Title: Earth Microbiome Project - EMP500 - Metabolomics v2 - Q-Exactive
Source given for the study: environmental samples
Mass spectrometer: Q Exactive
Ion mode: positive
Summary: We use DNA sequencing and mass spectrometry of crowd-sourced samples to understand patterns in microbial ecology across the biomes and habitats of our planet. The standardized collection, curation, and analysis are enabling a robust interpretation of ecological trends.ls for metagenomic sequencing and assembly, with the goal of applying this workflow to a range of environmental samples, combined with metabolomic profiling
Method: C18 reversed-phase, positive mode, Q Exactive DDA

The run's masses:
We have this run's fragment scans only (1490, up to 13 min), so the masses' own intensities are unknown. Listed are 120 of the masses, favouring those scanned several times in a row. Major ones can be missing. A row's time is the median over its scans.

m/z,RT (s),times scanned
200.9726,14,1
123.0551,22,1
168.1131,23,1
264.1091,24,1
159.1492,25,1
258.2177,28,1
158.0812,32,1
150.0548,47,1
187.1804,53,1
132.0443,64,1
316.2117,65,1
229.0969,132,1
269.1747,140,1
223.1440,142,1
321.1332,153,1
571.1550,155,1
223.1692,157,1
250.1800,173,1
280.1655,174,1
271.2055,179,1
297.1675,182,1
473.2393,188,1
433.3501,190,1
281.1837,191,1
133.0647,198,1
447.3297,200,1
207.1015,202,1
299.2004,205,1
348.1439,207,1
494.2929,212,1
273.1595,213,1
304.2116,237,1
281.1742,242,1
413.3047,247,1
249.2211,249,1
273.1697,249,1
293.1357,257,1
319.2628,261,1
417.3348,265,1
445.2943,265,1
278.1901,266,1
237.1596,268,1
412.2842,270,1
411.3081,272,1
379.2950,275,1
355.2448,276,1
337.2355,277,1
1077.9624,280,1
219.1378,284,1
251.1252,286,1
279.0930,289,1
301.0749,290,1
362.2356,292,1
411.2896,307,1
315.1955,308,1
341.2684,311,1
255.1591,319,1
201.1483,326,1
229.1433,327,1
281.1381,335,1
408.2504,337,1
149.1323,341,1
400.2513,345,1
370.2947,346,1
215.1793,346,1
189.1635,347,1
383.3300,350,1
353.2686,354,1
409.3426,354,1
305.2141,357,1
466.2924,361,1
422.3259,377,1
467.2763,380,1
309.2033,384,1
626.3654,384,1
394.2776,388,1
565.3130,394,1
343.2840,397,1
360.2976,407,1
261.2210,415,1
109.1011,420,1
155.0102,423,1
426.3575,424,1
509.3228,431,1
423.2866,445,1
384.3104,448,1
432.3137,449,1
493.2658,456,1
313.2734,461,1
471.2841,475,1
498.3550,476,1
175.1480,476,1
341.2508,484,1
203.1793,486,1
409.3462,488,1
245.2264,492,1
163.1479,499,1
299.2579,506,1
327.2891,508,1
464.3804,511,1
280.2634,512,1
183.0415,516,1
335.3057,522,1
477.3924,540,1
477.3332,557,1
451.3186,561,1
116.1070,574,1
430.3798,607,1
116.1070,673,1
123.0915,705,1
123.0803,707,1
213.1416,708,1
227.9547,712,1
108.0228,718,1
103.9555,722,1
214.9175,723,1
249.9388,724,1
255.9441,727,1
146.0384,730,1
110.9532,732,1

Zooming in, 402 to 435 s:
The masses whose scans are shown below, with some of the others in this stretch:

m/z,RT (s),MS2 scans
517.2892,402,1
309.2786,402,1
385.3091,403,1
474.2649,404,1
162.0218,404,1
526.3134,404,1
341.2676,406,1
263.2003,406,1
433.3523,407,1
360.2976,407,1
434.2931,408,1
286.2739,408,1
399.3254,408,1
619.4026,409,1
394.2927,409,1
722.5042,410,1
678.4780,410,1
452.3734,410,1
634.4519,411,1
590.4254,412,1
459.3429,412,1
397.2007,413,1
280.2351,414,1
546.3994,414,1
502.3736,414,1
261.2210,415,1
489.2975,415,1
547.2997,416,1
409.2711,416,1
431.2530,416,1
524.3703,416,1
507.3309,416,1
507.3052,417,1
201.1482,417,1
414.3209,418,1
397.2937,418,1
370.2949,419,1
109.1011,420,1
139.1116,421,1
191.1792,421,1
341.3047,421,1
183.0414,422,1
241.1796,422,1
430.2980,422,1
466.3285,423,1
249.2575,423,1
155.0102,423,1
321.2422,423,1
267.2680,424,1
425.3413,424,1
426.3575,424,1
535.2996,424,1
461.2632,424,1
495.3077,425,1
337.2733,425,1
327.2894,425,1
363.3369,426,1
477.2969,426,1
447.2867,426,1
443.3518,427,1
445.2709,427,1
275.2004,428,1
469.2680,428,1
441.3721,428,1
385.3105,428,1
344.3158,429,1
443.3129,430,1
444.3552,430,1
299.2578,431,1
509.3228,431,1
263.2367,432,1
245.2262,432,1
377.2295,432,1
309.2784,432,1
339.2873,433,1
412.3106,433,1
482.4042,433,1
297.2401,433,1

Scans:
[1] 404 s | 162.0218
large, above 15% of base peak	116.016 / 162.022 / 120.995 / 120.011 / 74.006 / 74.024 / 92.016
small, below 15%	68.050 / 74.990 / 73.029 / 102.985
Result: The ion is C5H8NO3S+. (p = 1.00).
Peaks:
  m/z 68.050 C4H6N+ loss of CH2O3S
  m/z 73.029 C3H5O2+ loss of C2H3NOS
  m/z 74.006 C2H4NS+ loss of C3H4O3
  m/z 74.024 C2H4NO2+ loss of C3H4OS
  m/z 74.990 C2H3OS+ loss of C3H5NO2
  m/z 92.016 C2H6NOS+ loss of C3H2O2
  m/z 102.985 C3H3O2S+ loss of C2H5NO
  m/z 116.016 C4H6NOS+ loss of CH2O2
  m/z 120.011 C3H6NO2S+ loss of C2H2O
  m/z 120.995 C3H5O3S+ loss of C2H3N
  m/z 162.022 precursor

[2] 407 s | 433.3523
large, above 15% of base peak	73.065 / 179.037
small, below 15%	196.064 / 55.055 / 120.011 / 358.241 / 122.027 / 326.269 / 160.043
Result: Ion formula probably C24H49O6+. Another ion of the same compound would help confirm this. (p = 0.81).
Peaks:
  m/z 55.055 C4H7+
  m/z 73.065 C4H9O+

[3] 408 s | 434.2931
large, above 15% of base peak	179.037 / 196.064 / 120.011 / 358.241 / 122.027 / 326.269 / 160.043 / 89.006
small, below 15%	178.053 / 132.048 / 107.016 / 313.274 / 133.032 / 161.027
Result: The ion is C22H44NO5S+. (p = 1.00). Class: Carboxylic acids and derivatives.
Peaks:
  m/z 89.006 C3H5OS+
  m/z 107.016 C3H7O2S+
  m/z 120.011 C3H6NO2S+
  m/z 122.027 C3H8NO2S+
  m/z 132.048 C5H10NOS+
  m/z 133.032 C5H9O2S+
  m/z 160.043 C6H10NO2S+
  m/z 161.027 C6H9O3S+
  m/z 178.053 C6H12NO3S+
  m/z 179.037 C6H11O4S+
  m/z 196.064 C6H14NO4S+
  m/z 313.274 C19H37O3+
  m/z 326.269 C19H36NO3+
  m/z 358.241 C19H36NO3S+ loss of C3H8O2

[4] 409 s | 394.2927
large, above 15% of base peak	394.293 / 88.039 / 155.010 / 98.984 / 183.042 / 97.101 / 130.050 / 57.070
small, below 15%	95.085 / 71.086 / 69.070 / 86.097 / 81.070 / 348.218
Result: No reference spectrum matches. No formula scored well. Fragments with one fitting formula: 130.050 C5H8NO3+, 97.101 C7H13+, 95.085 C7H11+, 88.039 C3H6NO2+, 86.097 C5H12N+, 81.070 C6H9+, 71.086 C5H11+, 69.070 C5H9+. Often a marker: 86.097 (leucine or isoleucine immonium); isomers are possible.

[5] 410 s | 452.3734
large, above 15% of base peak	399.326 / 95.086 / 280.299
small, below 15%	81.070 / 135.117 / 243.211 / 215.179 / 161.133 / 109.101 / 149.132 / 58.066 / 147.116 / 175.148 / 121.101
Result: The ion is C27H50NO4+. (p = 0.98). Class: Steroids and steroid derivatives.
Peaks:
  m/z 81.070 C6H9+
  m/z 95.086 C7H11+
  m/z 109.101 C8H13+
  m/z 135.117 C10H15+
  m/z 147.116 C11H15+
  m/z 149.132 C11H17+
  m/z 161.133 C12H17+
  m/z 175.148 C13H19+
  m/z 215.179 C16H23+
  m/z 243.211 C18H27+
  m/z 280.299 C19H38N+
  m/z 399.326 C27H43O2+ loss of 2 H2O + NH3

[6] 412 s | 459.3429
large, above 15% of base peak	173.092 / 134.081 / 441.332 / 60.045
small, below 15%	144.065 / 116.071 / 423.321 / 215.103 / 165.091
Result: Formula C24H46N2O6 ([M+H]+), rings plus double bonds: 3. No structure assigned.
Peaks:
  m/z 60.045 C2H6NO+
  m/z 116.071 C5H10NO2+
  m/z 134.081 C5H12NO3+
  m/z 144.065 C6H10NO3+
  m/z 165.091 C10H13O2+
  m/z 173.092 C7H13N2O3+
  m/z 215.103 C9H15N2O4+
  m/z 423.321 C24H43N2O4+ loss of 2 H2O
  m/z 441.332 C24H45N2O5+ loss of H2O

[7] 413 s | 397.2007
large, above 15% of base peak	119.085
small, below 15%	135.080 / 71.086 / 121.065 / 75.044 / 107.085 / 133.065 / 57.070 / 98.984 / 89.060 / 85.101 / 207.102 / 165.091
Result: Ion formula probably C24H29O5+. (p = 0.80).
Peaks:
  m/z 57.070 C4H9+
  m/z 71.086 C5H11+
  m/z 75.044 C3H7O2+
  m/z 85.101 C6H13+
  m/z 107.085 C8H11+
  m/z 119.085 C9H11+
  m/z 121.065 C8H9O+
  m/z 133.065 C9H9O+
  m/z 135.080 C9H11O+
  m/z 165.091 C10H13O2+
  m/z 207.102 C12H15O3+

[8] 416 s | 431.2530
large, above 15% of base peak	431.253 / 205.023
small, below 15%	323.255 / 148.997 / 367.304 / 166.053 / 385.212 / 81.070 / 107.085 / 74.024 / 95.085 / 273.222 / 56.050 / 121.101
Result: C20H41NaO6P+; most likely C20H41O6P as [M+Na]+. No structure assigned. (p = 0.96).
Peaks:
  m/z 81.070 C6H9+
  m/z 95.085 C7H11+
  m/z 107.085 C8H11+
  m/z 148.997 C2H7NaO4P+
  m/z 205.023 C5H11NaO5P+
  m/z 273.222 C19H29O+
  m/z 323.255 C18H36NaO3+
  m/z 431.253 precursor

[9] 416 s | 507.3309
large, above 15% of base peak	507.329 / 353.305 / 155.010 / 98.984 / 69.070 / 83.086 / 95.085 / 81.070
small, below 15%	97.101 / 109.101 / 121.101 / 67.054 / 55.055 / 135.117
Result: C27H48NaO7+; most likely C27H48O7 as [M+Na]+. No structure assigned. This scan alone may not settle the call. (p = 0.83).
Structure candidates for C27H48O7 [M+Na]+, most likely first:
  CCCCCCC(C)(C)c1ccc(OCCOCCOCCOCCOCCOCCO)cc1 28%
  CCCCCCCCCc1ccc(OCCOCCOCCOCCOCCOCCO)cc1 5%
  none of these 67%
Peaks:
  m/z 55.055 C4H7+
  m/z 67.054 C5H7+
  m/z 69.070 C5H9+
  m/z 81.070 C6H9+
  m/z 83.086 C6H11+
  m/z 95.085 C7H11+
  m/z 97.101 C7H13+
  m/z 109.101 C8H13+
  m/z 135.117 C10H15+
  m/z 353.305 C22H41O3+
  m/z 507.329 precursor

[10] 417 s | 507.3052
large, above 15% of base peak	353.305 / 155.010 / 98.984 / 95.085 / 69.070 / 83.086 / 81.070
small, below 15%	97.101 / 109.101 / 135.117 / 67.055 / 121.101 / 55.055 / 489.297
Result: A weak lead: LPG O-17:0, C23H49O8P, [M+Na]+. Another ion of the same compound would help confirm this. (p = 0.57).
Peaks:
  m/z 55.055 C4H7+
  m/z 67.055 C5H7+
  m/z 69.070 C5H9+
  m/z 81.070 C6H9+
  m/z 83.086 C6H11+
  m/z 95.085 C7H11+
  m/z 97.101 C7H13+
  m/z 109.101 C8H13+
  m/z 135.117 C10H15+
  m/z 353.305 C22H41O3+

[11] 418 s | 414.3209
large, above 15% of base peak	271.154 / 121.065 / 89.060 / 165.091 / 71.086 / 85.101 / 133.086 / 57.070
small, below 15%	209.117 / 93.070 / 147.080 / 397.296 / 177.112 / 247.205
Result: C23H44NO5+; most likely C23H40O5 as [M+NH4]+. No structure assigned. (p = 0.99).
Peaks:
  m/z 57.070 C4H9+
  m/z 71.086 C5H11+
  m/z 85.101 C6H13+
  m/z 93.070 C7H9+
  m/z 121.065 C8H9O+
  m/z 147.080 C10H11O+
  m/z 165.091 C10H13O2+
  m/z 209.117 C12H17O3+
  m/z 271.154 C14H23O5+

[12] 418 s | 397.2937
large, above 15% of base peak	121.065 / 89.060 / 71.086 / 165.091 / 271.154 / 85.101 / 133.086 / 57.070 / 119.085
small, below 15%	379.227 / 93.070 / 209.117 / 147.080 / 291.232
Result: Comes out with scan 11, and together they fit one molecule, C23H40O5, as [M+NH4]+ there and [M+H]+ here. So this ion is probably C23H41O5+.
Structure candidates for C23H40O5 [M+H]+, most likely first:
  CCCCCCC(C)(C)c1ccc(OCCOCCOCCOCCO)cc1 17%
  nonoxynol 4, CCCCCCCCCc1ccc(OCCOCCOCCOCCO)cc1 15%
  none of these 68%
Peaks:
  m/z 57.070 C4H9+
  m/z 71.086 C5H11+
  m/z 85.101 C6H13+
  m/z 93.070 C7H9+
  m/z 119.085 C9H11+
  m/z 121.065 C8H9O+
  m/z 147.080 C10H11O+
  m/z 165.091 C10H13O2+
  m/z 209.117 C12H17O3+
  m/z 271.154 C14H23O5+
  m/z 291.232 C19H31O2+

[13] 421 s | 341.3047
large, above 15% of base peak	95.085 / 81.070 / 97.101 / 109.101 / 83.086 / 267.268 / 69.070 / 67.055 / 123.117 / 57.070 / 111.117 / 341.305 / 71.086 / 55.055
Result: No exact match. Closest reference: MG 16:1 ([M+H-H2O]+ 311.2581), shifted by +30.0470 (+C2H6). That gives C21H41O3+. Treat the relationship as a lead only.
Peaks:
  m/z 55.055 C4H7+
  m/z 57.070 C4H9+
  m/z 67.055 C5H7+
  m/z 69.070 C5H9+
  m/z 71.086 C5H11+
  m/z 81.070 C6H9+
  m/z 83.086 C6H11+
  m/z 95.085 C7H11+
  m/z 97.101 C7H13+
  m/z 109.101 C8H13+
  m/z 111.117 C8H15+
  m/z 123.117 C9H15+
  m/z 267.268 C18H35O+ loss of C3H6O2
  m/z 341.305 precursor

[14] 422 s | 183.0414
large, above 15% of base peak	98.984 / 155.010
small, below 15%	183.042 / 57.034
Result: C5H12O5P+; most likely C5H11O5P as [M+H]+. No structure assigned. (p = 0.88).
Structure candidates for C5H11O5P [M+H]+, most likely first:
  ethyl oxiran-2-ylmethyl hydrogen phosphate, CCOP(=O)(O)OCC1CO1 30%
  CCOP1(=O)OCC(CO)O1 (in silico) 10%
  CCOP1(=O)OCC(O)CO1 (in silico) 3%
  none of these 57%
Peaks:
  m/z 57.034 C3H5O+
  m/z 98.984 H4O4P+ loss of C5H8O
  m/z 155.010 C3H8O5P+ loss of C2H4
  m/z 183.042 precursor

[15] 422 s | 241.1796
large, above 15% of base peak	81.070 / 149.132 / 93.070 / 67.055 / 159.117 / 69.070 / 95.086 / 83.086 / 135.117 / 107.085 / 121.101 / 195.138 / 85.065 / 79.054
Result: A weak lead: FA 12:2;O ethyl ester, C14H24O3, [M+H]+. (p = 0.56).
Peaks:
  m/z 67.055 C5H7+
  m/z 69.070 C5H9+
  m/z 79.054 C6H7+
  m/z 81.070 C6H9+
  m/z 83.086 C6H11+
  m/z 85.065 C5H9O+
  m/z 93.070 C7H9+
  m/z 95.086 C7H11+
  m/z 107.085 C8H11+
  m/z 135.117 C10H15+
  m/z 149.132 C11H17+ loss of C3H8O3
  m/z 159.117 C12H15+
  m/z 195.138 C12H19O2+ loss of C2H6O

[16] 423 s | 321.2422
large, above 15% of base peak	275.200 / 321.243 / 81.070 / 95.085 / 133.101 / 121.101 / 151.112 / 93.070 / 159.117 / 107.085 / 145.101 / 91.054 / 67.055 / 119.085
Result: A weak lead: FA 18:4;O ethyl ester, C20H32O3, [M+H]+. (p = 0.60).
Peaks:
  m/z 67.055 C5H7+
  m/z 81.070 C6H9+
  m/z 91.054 C7H7+
  m/z 93.070 C7H9+
  m/z 95.085 C7H11+
  m/z 107.085 C8H11+
  m/z 119.085 C9H11+
  m/z 133.101 C10H13+
  m/z 145.101 C11H13+
  m/z 151.112 C10H15O+
  m/z 159.117 C12H15+
  m/z 275.200 C18H27O2+ loss of C2H6O
  m/z 321.243 precursor

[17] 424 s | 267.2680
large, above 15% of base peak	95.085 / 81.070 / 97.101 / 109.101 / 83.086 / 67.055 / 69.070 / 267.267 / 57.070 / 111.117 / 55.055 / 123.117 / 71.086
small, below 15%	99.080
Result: The ion is C18H35O+. (p = 1.00). Class: Fatty Acyls.
Peaks:
  m/z 55.055 C4H7+
  m/z 57.070 C4H9+
  m/z 67.055 C5H7+
  m/z 69.070 C5H9+
  m/z 71.086 C5H11+
  m/z 81.070 C6H9+
  m/z 83.086 C6H11+
  m/z 95.085 C7H11+
  m/z 97.101 C7H13+
  m/z 99.080 C6H11O+
  m/z 109.101 C8H13+
  m/z 111.117 C8H15+
  m/z 123.117 C9H15+
  m/z 267.267 precursor

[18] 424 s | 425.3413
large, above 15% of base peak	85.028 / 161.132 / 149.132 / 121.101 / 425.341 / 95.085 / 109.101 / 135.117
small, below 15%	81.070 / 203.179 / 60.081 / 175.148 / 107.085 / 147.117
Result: Ion formula probably C29H45O2+. (p = 0.70).
Peaks:
  m/z 81.070 C6H9+
  m/z 85.028 C4H5O2+
  m/z 95.085 C7H11+
  m/z 107.085 C8H11+
  m/z 109.101 C8H13+
  m/z 135.117 C10H15+
  m/z 147.117 C11H15+
  m/z 149.132 C11H17+
  m/z 161.132 C12H17+
  m/z 175.148 C13H19+
  m/z 203.179 C15H23+
  m/z 425.341 precursor

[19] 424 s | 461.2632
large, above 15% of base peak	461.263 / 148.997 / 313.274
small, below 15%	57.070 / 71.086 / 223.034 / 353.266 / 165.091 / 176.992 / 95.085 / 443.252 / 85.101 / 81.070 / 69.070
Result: [M+Na]+ of C21H43O7P; a weak lead is CCCCCCCCCCCCCCCC(=O)OCC(O)COP(=O)(O)OCC or something close to it. (p = 0.53). Class: Glycerophospholipids.
Peaks:
  m/z 57.070 C4H9+
  m/z 69.070 C5H9+
  m/z 71.086 C5H11+
  m/z 81.070 C6H9+
  m/z 85.101 C6H13+
  m/z 95.085 C7H11+
  m/z 148.997 C2H7NaO4P+
  m/z 165.091 C10H13O2+
  m/z 176.992 C3H7NaO5P+
  m/z 223.034 C5H13NaO6P+
  m/z 313.274 C19H37O3+
  m/z 353.266 C19H38NaO4+
  m/z 443.252 C21H41NaO6P+ loss of H2O
  m/z 461.263 precursor

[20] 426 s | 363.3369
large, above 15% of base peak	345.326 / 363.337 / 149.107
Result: C23H43N2O+; most likely C23H42N2O as [M+H]+. No structure assigned. (p = 0.95).
Peaks:
  m/z 149.107 C9H13N2+
  m/z 345.326 C23H41N2+ loss of H2O
  m/z 363.337 precursor

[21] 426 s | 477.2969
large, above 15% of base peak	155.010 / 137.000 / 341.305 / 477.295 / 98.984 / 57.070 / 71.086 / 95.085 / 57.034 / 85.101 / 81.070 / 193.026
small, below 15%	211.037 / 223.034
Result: Ion formula probably C24H46O7P+. Another ion of the same compound would help confirm this. (p = 0.83).
Peaks:
  m/z 57.034 C3H5O+
  m/z 57.070 C4H9+
  m/z 71.086 C5H11+
  m/z 81.070 C6H9+
  m/z 85.101 C6H13+
  m/z 95.085 C7H11+
  m/z 98.984 H4O4P+
  m/z 137.000 C3H6O4P+
  m/z 155.010 C3H8O5P+
  m/z 193.026 C6H10O5P+
  m/z 211.037 C6H12O6P+
  m/z 341.305 C21H41O3+
  m/z 477.295 precursor

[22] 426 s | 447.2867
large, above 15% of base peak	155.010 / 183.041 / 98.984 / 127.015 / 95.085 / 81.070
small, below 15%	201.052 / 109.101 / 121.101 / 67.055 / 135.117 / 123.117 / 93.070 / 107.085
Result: The ion is C28H40NaO3+. Another ion of the same compound would help confirm this. (p = 0.90).
Peaks:
  m/z 67.055 C5H7+
  m/z 81.070 C6H9+
  m/z 93.070 C7H9+
  m/z 95.085 C7H11+
  m/z 107.085 C8H11+
  m/z 109.101 C8H13+
  m/z 123.117 C9H15+
  m/z 127.015 C7H4NaO+
  m/z 135.117 C10H15+
  m/z 183.041 C10H8NaO2+
  m/z 201.052 C10H10NaO3+

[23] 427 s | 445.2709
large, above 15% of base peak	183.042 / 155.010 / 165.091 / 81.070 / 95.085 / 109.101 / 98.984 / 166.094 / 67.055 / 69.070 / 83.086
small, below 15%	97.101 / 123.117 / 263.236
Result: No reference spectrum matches. Formula candidates: C23H42O6P+, score 0.71; C28H38NaO3+, score 0.09. The first would be C23H41O6P as [M+H]+. Assuming C23H42O6P+: assigned product ions: 263.236 C18H31O+, 183.042 C5H12O5P+, 165.091 C10H13O2+, 155.010 C3H8O5P+, 123.117 C9H15+, 109.101 C8H13+, 98.984 H4O4P+, 97.101 C7H13+, 95.085 C7H11+, 83.086 C6H11+, 81.070 C6H9+, 69.070 C5H9+, 67.055 C5H7+.

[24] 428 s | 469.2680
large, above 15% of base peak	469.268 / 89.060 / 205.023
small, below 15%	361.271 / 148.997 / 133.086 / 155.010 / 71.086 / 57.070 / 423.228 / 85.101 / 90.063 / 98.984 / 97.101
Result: Ion formula probably C23H43NaO6P+. Another ion of the same compound would help confirm this. (p = 0.56).
Peaks:
  m/z 57.070 C4H9+
  m/z 71.086 C5H11+
  m/z 85.101 C6H13+
  m/z 97.101 C7H13+
  m/z 148.997 C2H7NaO4P+
  m/z 205.023 C5H11NaO5P+
  m/z 361.271 C21H38NaO3+
  m/z 469.268 precursor

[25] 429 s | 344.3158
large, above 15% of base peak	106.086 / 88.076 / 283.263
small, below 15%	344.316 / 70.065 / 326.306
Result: [M+H]+ of C20H41NO3; probably N,N-bis(2-hydroxyethyl)hexadecanamide, CCCCCCCCCCCCCCCC(=O)N(CCO)CCO or a near isomer. (p = 0.78).
Peaks:
  m/z 70.065 C4H8N+
  m/z 88.076 C4H10NO+
  m/z 106.086 C4H12NO2+
  m/z 283.263 C18H35O2+ loss of C2H7NO
  m/z 326.306 C20H40NO2+ loss of H2O
  m/z 344.316 precursor

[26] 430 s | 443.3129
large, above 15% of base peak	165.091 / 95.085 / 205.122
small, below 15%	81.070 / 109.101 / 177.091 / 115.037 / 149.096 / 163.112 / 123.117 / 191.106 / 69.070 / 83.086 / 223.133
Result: Ion formula probably C26H44NaO4+. Another ion of the same compound would help confirm this. (p = 0.84).
Peaks:
  m/z 69.070 C5H9+
  m/z 81.070 C6H9+
  m/z 83.086 C6H11+
  m/z 95.085 C7H11+
  m/z 109.101 C8H13+
  m/z 115.037 C3H8NaO3+
  m/z 123.117 C9H15+
  m/z 149.096 C10H13O+
  m/z 163.112 C11H15O+
  m/z 165.091 C10H13O2+
  m/z 177.091 C11H13O2+
  m/z 191.106 C12H15O2+
  m/z 205.122 C13H17O2+
  m/z 223.133 C13H19O3+

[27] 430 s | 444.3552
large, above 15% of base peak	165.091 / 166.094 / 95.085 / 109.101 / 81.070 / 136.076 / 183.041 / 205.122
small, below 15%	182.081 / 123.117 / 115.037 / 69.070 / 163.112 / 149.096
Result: The ion is C29H47O3+. The selected precursor is its M+1 isotope peak. (p = 0.98)

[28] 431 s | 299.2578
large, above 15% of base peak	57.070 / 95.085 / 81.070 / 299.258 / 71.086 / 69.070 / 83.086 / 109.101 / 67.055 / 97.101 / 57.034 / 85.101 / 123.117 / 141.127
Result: C18H35O3+; most likely C18H34O3 as [M+H]+. No structure assigned. (p = 0.83). Class: Fatty Acyls.
Peaks:
  m/z 57.034 C3H5O+
  m/z 57.070 C4H9+
  m/z 67.055 C5H7+
  m/z 69.070 C5H9+
  m/z 71.086 C5H11+
  m/z 81.070 C6H9+
  m/z 83.086 C6H11+
  m/z 85.101 C6H13+
  m/z 95.085 C7H11+
  m/z 97.101 C7H13+
  m/z 109.101 C8H13+
  m/z 123.117 C9H15+
  m/z 141.127 C9H17O+
  m/z 299.258 precursor

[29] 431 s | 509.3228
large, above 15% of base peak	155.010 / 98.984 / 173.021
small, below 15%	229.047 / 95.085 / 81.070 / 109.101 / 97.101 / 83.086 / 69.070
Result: A weak lead: LPG O-19:2, C25H49O8P, [M+H]+. (p = 0.57).
Peaks:
  m/z 69.070 C5H9+
  m/z 81.070 C6H9+
  m/z 83.086 C6H11+
  m/z 95.085 C7H11+
  m/z 97.101 C7H13+
  m/z 98.984 H4O4P+
  m/z 109.101 C8H13+
  m/z 155.010 C3H8O5P+
  m/z 173.021 C3H10O6P+
  m/z 229.047 C6H14O7P+

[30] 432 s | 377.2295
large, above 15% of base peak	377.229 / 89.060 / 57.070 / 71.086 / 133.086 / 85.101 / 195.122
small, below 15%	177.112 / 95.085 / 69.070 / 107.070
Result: C20H34NaO5+; most likely C20H34O5 as [M+Na]+. No structure assigned. This scan alone may not settle the call. (p = 0.72).
Peaks:
  m/z 57.070 C4H9+
  m/z 69.070 C5H9+
  m/z 71.086 C5H11+
  m/z 85.101 C6H13+
  m/z 95.085 C7H11+
  m/z 107.070 C4H11O3+
  m/z 195.122 C8H19O5+
  m/z 377.229 precursor

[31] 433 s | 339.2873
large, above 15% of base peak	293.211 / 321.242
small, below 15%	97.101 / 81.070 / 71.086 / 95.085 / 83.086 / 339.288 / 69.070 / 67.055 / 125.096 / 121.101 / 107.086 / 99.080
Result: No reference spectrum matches. No formula scored well. Fragments with one fitting formula: 125.096 C8H13O+, 107.086 C8H11+, 99.080 C6H11O+, 97.101 C7H13+, 95.085 C7H11+, 83.086 C6H11+, 81.070 C6H9+, 71.086 C5H11+, 69.070 C5H9+, 67.055 C5H7+.

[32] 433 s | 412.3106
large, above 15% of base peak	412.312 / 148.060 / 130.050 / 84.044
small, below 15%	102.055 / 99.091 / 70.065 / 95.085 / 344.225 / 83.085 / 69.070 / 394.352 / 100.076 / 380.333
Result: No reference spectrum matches. No formula scored well. Fragments with one fitting formula: 148.060 C5H10NO4+, 130.050 C5H8NO3+, 102.055 C4H8NO2+, 100.076 C5H10NO+, 99.091 C5H11N2+, 95.085 C7H11+, 84.044 C4H6NO+, 83.085 C6H11+, 70.065 C4H8N+, 69.070 C5H9+. Often a marker: 84.044 (glutamate or glutamine fragment); isomers are possible.

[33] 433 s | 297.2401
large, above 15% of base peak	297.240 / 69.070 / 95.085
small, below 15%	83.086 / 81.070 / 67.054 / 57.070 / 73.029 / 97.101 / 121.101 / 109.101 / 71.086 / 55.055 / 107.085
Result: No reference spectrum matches. Formula candidates: C16H34NaO3+, score 0.10. Fragments with one fitting formula: 109.101 C8H13+, 97.101 C7H13+, 95.085 C7H11+, 83.086 C6H11+, 81.070 C6H9+, 73.029 C3H5O2+, 71.086 C5H11+, 69.070 C5H9+, 67.054 C5H7+, 57.070 C4H9+, 55.055 C4H7+.

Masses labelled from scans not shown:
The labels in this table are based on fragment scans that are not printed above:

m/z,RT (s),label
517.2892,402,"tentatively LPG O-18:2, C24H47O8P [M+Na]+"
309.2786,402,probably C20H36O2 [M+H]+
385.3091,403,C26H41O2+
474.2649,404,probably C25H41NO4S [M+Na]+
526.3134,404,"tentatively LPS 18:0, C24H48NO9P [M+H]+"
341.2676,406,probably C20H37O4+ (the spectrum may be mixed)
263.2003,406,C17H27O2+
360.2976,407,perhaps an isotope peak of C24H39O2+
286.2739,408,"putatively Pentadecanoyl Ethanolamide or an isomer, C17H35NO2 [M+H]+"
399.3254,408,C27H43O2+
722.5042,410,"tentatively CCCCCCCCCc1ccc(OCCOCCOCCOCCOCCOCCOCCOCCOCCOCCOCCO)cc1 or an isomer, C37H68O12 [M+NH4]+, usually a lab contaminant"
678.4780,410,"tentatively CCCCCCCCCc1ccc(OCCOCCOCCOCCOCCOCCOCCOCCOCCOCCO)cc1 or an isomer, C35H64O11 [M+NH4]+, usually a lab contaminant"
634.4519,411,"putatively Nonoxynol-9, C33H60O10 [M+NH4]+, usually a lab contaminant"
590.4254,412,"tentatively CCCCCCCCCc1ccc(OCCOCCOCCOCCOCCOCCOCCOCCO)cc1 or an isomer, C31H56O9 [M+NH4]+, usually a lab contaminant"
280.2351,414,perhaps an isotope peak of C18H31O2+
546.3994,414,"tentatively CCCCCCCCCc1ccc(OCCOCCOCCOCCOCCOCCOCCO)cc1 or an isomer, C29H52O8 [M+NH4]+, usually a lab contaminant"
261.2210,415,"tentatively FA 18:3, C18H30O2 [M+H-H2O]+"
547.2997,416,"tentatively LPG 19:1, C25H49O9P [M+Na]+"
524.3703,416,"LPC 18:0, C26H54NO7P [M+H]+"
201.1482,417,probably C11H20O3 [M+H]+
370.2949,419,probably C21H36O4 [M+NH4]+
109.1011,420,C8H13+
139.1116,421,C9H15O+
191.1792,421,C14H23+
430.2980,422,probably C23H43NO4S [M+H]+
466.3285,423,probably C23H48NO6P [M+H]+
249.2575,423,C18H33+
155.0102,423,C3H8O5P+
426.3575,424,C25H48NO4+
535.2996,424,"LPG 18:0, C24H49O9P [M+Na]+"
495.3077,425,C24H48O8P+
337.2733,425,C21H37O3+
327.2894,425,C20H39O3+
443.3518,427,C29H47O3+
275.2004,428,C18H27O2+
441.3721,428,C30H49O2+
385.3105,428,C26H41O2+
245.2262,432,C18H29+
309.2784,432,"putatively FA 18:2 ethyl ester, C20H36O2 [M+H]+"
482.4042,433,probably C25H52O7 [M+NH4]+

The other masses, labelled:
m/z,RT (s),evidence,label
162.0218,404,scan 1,C5H8NO3S+
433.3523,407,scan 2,tentatively C24H49O6+
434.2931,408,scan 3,C22H44NO5S+
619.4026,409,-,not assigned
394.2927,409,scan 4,not assigned
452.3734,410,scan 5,C27H50NO4+
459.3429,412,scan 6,probably C24H46N2O6 [M+H]+
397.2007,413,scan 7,tentatively C24H29O5+
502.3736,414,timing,probably [M+NH4]+ of the molecule that gives 507.3309 (C27H48O7)
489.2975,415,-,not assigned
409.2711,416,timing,probably [M+H]+ of the molecule that gives 431.2530 (C20H41O6P)
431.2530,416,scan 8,probably C20H41O6P [M+Na]+
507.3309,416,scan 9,probably C27H48O7 [M+Na]+
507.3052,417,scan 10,"tentatively LPG O-17:0, C23H49O8P [M+Na]+"
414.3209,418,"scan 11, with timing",probably [M+NH4]+ of the molecule that gives 397.2937 (C23H40O5)
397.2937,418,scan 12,probably C23H40O5 [M+H]+
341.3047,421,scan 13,C21H41O3+
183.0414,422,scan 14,probably C5H11O5P [M+H]+
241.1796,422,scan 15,"tentatively FA 12:2;O ethyl ester, C14H24O3 [M+H]+"
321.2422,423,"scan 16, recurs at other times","tentatively FA 18:4;O ethyl ester, C20H32O3 [M+H]+ (perhaps background, or a peak's tail)"
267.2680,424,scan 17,C18H35O+
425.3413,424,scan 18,tentatively C29H45O2+
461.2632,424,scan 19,"tentatively CCCCCCCCCCCCCCCC(=O)OCC(O)COP(=O)(O)OCC or an isomer, C21H43O7P [M+Na]+"
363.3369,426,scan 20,probably C23H42N2O [M+H]+
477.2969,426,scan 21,tentatively C24H46O7P+
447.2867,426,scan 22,probably C28H40NaO3+
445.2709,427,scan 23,not assigned
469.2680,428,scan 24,tentatively C23H43NaO6P+
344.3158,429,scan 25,"likely N,N-bis(2-hydroxyethyl)hexadecanamide or an isomer, C20H41NO3 [M+H]+, usually a lab contaminant"
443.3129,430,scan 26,tentatively C26H44NaO4+
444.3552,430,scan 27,perhaps an isotope peak of C29H47O3+
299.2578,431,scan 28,probably C18H34O3 [M+H]+
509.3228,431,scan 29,"tentatively LPG O-19:2, C25H49O8P [M+H]+"
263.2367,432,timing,probably [M+H-2H2O]+ of the molecule that gives 299.2578 (C18H34O3)
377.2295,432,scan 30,probably C20H34O5 [M+Na]+
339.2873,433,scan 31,not assigned
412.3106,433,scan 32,not assigned
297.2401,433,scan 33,not assigned

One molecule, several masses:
- At 416 s, 2 masses probably come from one molecule, C20H41O6P: 431.2530 [M+Na]+ and 409.2711 [M+H]+.
- At 416 s, 2 masses probably come from one molecule, C27H48O7: 507.3309 [M+Na]+ and 502.3736 [M+NH4]+.
- At 418 s, 2 masses probably come from one molecule, C23H40O5: 397.2937 [M+H]+ and 414.3209 [M+NH4]+.
- At 431 s, 2 masses probably come from one molecule, C18H34O3: 299.2578 [M+H]+ and 263.2367 [M+H-2H2O]+.